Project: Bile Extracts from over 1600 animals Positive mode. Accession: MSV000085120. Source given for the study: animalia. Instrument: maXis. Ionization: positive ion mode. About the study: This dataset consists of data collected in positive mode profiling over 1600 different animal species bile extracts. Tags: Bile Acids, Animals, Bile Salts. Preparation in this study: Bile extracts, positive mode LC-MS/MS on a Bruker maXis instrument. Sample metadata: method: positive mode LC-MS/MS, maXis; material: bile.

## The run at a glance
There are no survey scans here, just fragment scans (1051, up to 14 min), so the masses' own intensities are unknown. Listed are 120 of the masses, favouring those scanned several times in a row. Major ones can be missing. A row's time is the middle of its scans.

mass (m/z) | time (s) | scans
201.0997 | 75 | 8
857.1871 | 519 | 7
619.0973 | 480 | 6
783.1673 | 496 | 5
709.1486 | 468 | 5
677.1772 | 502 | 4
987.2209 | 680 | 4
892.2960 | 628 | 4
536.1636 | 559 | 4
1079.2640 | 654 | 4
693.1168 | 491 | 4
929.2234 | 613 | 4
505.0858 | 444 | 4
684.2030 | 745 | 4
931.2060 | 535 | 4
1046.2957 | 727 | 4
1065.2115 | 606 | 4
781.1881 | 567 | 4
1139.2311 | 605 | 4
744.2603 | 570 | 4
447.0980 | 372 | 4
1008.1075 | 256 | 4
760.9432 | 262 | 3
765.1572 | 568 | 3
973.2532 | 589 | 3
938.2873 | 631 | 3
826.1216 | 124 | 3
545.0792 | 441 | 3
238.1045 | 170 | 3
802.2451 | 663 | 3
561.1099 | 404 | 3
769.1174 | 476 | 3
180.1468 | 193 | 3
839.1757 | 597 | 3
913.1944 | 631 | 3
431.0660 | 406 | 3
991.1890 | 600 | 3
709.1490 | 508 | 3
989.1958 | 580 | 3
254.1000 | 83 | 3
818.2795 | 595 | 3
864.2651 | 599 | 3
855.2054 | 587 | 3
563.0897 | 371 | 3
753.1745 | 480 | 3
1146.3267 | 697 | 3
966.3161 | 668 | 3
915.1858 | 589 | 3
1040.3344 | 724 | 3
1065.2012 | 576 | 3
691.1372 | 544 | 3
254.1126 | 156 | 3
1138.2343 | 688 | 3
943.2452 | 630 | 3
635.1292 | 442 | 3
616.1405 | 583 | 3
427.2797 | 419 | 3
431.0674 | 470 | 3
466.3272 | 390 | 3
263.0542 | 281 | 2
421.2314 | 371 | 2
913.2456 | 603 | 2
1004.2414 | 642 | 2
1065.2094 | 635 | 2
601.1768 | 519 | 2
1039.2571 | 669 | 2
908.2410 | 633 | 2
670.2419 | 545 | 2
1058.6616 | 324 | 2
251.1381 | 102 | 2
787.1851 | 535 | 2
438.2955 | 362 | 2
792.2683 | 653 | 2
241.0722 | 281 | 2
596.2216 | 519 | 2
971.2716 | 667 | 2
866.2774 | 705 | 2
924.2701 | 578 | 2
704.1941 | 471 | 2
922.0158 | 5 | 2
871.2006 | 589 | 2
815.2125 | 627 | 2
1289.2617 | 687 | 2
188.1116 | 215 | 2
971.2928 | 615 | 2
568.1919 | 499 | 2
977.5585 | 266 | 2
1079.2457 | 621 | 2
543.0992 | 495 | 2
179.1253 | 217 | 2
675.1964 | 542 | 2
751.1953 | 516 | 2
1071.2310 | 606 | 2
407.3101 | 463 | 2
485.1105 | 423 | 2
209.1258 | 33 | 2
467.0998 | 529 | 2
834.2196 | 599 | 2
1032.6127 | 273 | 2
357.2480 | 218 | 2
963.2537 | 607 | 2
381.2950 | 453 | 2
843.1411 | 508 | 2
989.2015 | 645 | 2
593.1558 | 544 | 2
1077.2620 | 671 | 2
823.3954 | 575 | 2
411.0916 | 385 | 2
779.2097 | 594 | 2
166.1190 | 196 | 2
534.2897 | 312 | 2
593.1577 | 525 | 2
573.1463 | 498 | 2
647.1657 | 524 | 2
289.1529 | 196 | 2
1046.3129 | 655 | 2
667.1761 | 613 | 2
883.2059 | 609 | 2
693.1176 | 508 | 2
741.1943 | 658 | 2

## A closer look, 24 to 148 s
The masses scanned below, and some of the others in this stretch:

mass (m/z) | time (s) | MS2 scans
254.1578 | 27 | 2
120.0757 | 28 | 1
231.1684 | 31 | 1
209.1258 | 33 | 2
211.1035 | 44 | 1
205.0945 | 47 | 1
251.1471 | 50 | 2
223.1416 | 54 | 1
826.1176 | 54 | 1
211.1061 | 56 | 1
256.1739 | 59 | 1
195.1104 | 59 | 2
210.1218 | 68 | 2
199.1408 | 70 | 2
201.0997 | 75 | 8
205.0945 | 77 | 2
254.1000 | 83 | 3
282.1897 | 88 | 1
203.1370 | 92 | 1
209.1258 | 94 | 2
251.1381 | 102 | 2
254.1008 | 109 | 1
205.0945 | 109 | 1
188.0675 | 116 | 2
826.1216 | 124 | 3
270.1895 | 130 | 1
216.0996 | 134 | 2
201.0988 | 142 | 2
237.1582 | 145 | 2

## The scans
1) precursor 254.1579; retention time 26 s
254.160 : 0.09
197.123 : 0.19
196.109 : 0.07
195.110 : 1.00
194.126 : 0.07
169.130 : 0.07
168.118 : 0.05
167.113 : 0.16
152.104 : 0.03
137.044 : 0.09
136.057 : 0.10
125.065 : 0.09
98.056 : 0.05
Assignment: Best ion formula, uncertain: C10H24NO6+. The call may need more than this one scan.

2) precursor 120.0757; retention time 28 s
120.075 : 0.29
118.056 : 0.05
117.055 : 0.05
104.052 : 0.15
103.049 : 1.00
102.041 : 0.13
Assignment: Candidate ion formulas, none certain: C3H10N3O2+, score 0.74. The first would be C3H9N3O2 as [M+H]+. Losses from the precursor: NH3 to 103.049.

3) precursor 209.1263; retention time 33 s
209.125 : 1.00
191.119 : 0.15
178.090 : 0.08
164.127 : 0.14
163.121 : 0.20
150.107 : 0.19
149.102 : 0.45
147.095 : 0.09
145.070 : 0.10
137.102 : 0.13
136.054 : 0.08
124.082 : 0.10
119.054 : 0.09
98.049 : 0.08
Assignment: Losses from the precursor: CH2O2 to 163.121. By mass alone: 164.127 C7H18NO3+, 163.121 C10H15N2+.

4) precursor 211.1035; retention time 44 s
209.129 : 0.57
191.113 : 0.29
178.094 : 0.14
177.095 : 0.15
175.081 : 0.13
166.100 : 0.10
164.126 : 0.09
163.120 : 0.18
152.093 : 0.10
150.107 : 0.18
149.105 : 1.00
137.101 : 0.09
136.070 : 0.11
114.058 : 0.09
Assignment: Losses from the precursor: 2 H2O to 175.081.

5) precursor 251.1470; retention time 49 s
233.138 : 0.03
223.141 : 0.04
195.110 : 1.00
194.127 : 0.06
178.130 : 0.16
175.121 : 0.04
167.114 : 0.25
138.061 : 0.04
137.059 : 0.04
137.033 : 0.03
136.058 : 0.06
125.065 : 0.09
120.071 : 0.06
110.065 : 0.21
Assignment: Candidate ion formulas, none certain: C10H20N4NaO2+, score 0.13.

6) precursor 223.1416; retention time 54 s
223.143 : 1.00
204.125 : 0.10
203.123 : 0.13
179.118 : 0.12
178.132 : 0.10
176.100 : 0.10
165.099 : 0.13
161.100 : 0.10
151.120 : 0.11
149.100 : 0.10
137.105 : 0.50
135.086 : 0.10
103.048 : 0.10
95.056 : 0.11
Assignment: No annotation.

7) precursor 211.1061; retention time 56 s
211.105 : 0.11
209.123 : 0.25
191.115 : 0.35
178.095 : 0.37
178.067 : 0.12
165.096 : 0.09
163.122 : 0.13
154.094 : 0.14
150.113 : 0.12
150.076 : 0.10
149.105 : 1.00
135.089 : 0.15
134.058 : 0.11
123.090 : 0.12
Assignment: No annotation.

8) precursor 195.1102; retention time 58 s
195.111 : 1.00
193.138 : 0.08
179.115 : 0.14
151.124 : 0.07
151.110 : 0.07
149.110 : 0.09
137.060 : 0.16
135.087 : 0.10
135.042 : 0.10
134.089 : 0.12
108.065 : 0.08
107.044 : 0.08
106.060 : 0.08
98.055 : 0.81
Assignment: No annotation.

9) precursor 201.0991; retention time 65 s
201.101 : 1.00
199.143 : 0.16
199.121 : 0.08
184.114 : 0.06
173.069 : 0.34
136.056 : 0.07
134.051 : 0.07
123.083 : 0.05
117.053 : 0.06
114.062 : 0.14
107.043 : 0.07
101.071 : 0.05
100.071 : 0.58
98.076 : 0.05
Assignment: By mass alone: 101.071 C4H9N2O+.

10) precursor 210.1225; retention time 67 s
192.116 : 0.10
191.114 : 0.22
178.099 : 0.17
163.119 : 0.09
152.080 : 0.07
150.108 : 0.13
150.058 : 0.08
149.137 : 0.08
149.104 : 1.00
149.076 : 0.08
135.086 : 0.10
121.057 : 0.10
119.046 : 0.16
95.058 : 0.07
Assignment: C10H16N3O2+; most likely C10H15N3O2 as [M+H]+. No structure assigned. Some main peaks are unassigned, so the spectrum may be mixed.

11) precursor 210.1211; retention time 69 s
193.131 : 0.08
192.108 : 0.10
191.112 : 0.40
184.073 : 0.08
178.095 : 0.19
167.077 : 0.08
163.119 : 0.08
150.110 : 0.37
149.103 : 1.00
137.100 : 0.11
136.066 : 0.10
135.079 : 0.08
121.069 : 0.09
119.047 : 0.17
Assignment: Losses from the precursor: CH4O to 178.095.

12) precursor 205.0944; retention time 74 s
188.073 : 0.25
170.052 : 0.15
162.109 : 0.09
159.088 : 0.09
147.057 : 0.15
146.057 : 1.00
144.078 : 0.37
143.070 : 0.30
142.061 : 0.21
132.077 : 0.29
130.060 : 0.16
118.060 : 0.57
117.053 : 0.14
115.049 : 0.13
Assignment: By mass alone: 115.049 C4H7N2O2+.

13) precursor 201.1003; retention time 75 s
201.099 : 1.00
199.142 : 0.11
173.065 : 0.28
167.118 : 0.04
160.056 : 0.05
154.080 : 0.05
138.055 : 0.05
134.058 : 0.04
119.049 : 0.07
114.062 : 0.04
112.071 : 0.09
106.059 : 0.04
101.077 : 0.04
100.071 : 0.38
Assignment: Not annotated.

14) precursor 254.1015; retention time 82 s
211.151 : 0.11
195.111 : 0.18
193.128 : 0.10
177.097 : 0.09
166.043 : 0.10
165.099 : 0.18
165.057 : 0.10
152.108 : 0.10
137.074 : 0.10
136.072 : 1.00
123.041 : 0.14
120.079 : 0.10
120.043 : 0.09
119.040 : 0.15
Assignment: Best ion formula, uncertain: C12H16NO5+. Estimated probability 0.54.

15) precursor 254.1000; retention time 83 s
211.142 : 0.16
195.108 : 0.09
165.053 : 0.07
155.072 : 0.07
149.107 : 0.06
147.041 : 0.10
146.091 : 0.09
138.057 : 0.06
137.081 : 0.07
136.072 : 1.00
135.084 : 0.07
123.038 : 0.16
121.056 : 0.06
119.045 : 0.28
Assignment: Best ion formula, uncertain: C12H16NO5+. Estimated probability 0.56. Likely class: Carboxylic acids and derivatives.

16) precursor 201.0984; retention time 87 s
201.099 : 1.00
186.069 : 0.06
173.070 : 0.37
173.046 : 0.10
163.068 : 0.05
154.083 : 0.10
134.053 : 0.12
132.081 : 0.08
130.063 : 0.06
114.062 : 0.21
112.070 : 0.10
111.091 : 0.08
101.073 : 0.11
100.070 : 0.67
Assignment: By mass alone: 132.081 C9H10N+, 111.091 C6H11N2+.

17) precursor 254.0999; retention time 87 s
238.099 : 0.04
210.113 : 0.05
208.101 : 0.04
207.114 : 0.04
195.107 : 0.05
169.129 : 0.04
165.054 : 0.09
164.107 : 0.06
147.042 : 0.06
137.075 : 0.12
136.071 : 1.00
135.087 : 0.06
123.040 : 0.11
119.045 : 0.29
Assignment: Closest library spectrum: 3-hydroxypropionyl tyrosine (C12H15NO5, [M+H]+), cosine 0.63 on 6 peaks; too weak to name it. Candidate ion formulas, none certain: C12H16NO5+, score 0.21.

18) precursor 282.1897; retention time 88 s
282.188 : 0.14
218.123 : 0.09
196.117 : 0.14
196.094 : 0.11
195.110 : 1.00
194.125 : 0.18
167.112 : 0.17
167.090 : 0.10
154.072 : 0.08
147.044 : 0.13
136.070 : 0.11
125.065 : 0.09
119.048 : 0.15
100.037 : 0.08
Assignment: Candidate ion formulas, none certain: C12H28NO6+, score 0.09.

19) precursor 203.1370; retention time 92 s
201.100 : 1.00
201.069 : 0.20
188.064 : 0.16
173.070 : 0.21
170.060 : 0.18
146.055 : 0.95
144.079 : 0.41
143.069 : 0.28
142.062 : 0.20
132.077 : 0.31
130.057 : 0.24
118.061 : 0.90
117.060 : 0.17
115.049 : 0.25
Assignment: Best ion formula, uncertain: C9H19N2O3+. The call may need more than this one scan. Some main peaks are unassigned, so the spectrum may be mixed.

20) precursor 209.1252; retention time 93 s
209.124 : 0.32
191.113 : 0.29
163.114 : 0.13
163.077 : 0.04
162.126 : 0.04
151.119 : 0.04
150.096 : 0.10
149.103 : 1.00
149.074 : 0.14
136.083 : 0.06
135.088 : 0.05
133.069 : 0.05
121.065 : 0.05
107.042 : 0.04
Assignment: Losses from the precursor: H2O to 191.113, C2H4O2 to 149.103.

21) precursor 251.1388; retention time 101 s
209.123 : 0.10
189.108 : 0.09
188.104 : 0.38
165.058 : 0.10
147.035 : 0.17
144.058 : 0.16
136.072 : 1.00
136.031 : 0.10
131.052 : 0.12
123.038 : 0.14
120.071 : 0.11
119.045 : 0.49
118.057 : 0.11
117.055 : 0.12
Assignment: C13H19N2O3+; most likely C13H18N2O3 as [M+H]+. No structure assigned. Some main peaks are unassigned, so the spectrum may be mixed.

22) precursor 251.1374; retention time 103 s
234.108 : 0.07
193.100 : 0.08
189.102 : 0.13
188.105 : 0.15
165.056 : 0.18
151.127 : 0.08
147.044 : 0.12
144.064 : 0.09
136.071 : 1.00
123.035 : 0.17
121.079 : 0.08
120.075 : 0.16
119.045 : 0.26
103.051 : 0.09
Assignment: Best ion formula, uncertain: C13H19N2O3+. A better scan would help confirm this. Some main peaks are unassigned, so the spectrum may be mixed.

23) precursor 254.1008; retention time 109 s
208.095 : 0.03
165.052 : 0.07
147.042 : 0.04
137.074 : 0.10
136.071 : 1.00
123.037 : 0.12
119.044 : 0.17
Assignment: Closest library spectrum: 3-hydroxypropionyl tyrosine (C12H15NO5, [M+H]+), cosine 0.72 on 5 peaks; too weak to name it. Candidate ion formulas, none certain: C12H16NO5+, score 0.79. The first would be C12H15NO5 as [M+H]+.

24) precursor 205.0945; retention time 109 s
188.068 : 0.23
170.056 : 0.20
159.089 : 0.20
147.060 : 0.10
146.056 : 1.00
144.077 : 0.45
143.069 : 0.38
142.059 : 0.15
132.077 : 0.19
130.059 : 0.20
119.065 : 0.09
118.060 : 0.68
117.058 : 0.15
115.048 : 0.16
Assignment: Losses from the precursor: NH3 to 188.068, H2O + NH3 to 170.056, CH2O2 to 159.089.

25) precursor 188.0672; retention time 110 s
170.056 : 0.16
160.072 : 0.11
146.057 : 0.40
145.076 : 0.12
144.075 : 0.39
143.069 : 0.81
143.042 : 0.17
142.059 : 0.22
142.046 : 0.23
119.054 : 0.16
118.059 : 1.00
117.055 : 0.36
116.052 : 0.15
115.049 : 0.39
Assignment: Losses from the precursor: H2O to 170.056, CO to 160.072, C2H2O to 146.057.

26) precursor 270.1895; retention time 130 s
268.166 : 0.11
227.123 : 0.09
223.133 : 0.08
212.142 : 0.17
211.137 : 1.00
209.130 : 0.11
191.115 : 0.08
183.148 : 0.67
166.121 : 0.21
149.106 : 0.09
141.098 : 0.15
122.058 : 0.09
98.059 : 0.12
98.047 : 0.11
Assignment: By mass alone: 149.106 C9H13N2+.

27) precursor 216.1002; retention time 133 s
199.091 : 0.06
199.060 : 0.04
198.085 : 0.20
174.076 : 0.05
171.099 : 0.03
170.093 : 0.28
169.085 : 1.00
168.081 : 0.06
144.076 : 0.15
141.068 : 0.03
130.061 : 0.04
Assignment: Best ion formula, uncertain: C13H14NO2+. The call may need more than this one scan. Some main peaks are unassigned, so the spectrum may be mixed.

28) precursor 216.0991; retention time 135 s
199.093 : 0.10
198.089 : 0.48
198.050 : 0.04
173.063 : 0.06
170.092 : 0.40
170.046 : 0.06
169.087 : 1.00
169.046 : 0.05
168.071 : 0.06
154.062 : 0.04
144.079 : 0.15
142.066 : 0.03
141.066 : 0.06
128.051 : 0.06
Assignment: Best ion formula, uncertain: C11H15NNaO2+. Another ion of the same compound would help confirm this.

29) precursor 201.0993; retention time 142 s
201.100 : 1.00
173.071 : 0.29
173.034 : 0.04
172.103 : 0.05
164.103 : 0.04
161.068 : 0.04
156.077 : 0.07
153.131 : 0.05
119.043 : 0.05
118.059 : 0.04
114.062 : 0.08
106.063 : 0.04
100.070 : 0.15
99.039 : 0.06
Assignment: Losses from the precursor: CH3NO to 156.077.

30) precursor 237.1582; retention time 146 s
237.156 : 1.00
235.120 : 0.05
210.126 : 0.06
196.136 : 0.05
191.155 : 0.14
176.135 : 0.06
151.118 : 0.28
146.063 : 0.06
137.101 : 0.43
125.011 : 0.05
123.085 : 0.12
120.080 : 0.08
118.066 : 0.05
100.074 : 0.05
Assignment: By mass alone: 120.080 C8H10N+. Often a marker: 120.080 (phenylalanine immonium); isomers are possible.

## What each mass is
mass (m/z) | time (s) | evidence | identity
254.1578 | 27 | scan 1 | tentatively C10H24NO6+
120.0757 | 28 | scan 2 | unlabelled
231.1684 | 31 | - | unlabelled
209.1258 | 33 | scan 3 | unlabelled
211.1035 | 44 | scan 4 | unlabelled
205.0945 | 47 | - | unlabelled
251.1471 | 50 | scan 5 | unlabelled
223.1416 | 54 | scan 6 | unlabelled
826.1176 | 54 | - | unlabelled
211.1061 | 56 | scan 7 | unlabelled
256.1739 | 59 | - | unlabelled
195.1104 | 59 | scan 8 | unlabelled
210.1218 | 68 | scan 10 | probably C10H15N3O2 [M+H]+ (the spectrum may be mixed)
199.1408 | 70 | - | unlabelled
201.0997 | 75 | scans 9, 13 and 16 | unlabelled
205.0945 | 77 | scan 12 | unlabelled
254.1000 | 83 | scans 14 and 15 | tentatively C12H16NO5+
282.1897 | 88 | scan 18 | unlabelled
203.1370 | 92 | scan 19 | tentatively C9H19N2O3+ (the spectrum may be mixed)
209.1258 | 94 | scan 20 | unlabelled
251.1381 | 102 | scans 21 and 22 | probably C13H18N2O3 [M+H]+ (the spectrum may be mixed)
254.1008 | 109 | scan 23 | unlabelled
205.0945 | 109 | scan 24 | unlabelled
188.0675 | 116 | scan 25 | unlabelled
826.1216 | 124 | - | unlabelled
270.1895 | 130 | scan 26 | unlabelled
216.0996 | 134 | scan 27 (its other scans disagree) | tentatively C13H14NO2+ (the spectrum may be mixed)
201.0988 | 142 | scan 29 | unlabelled
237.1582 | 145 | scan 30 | unlabelled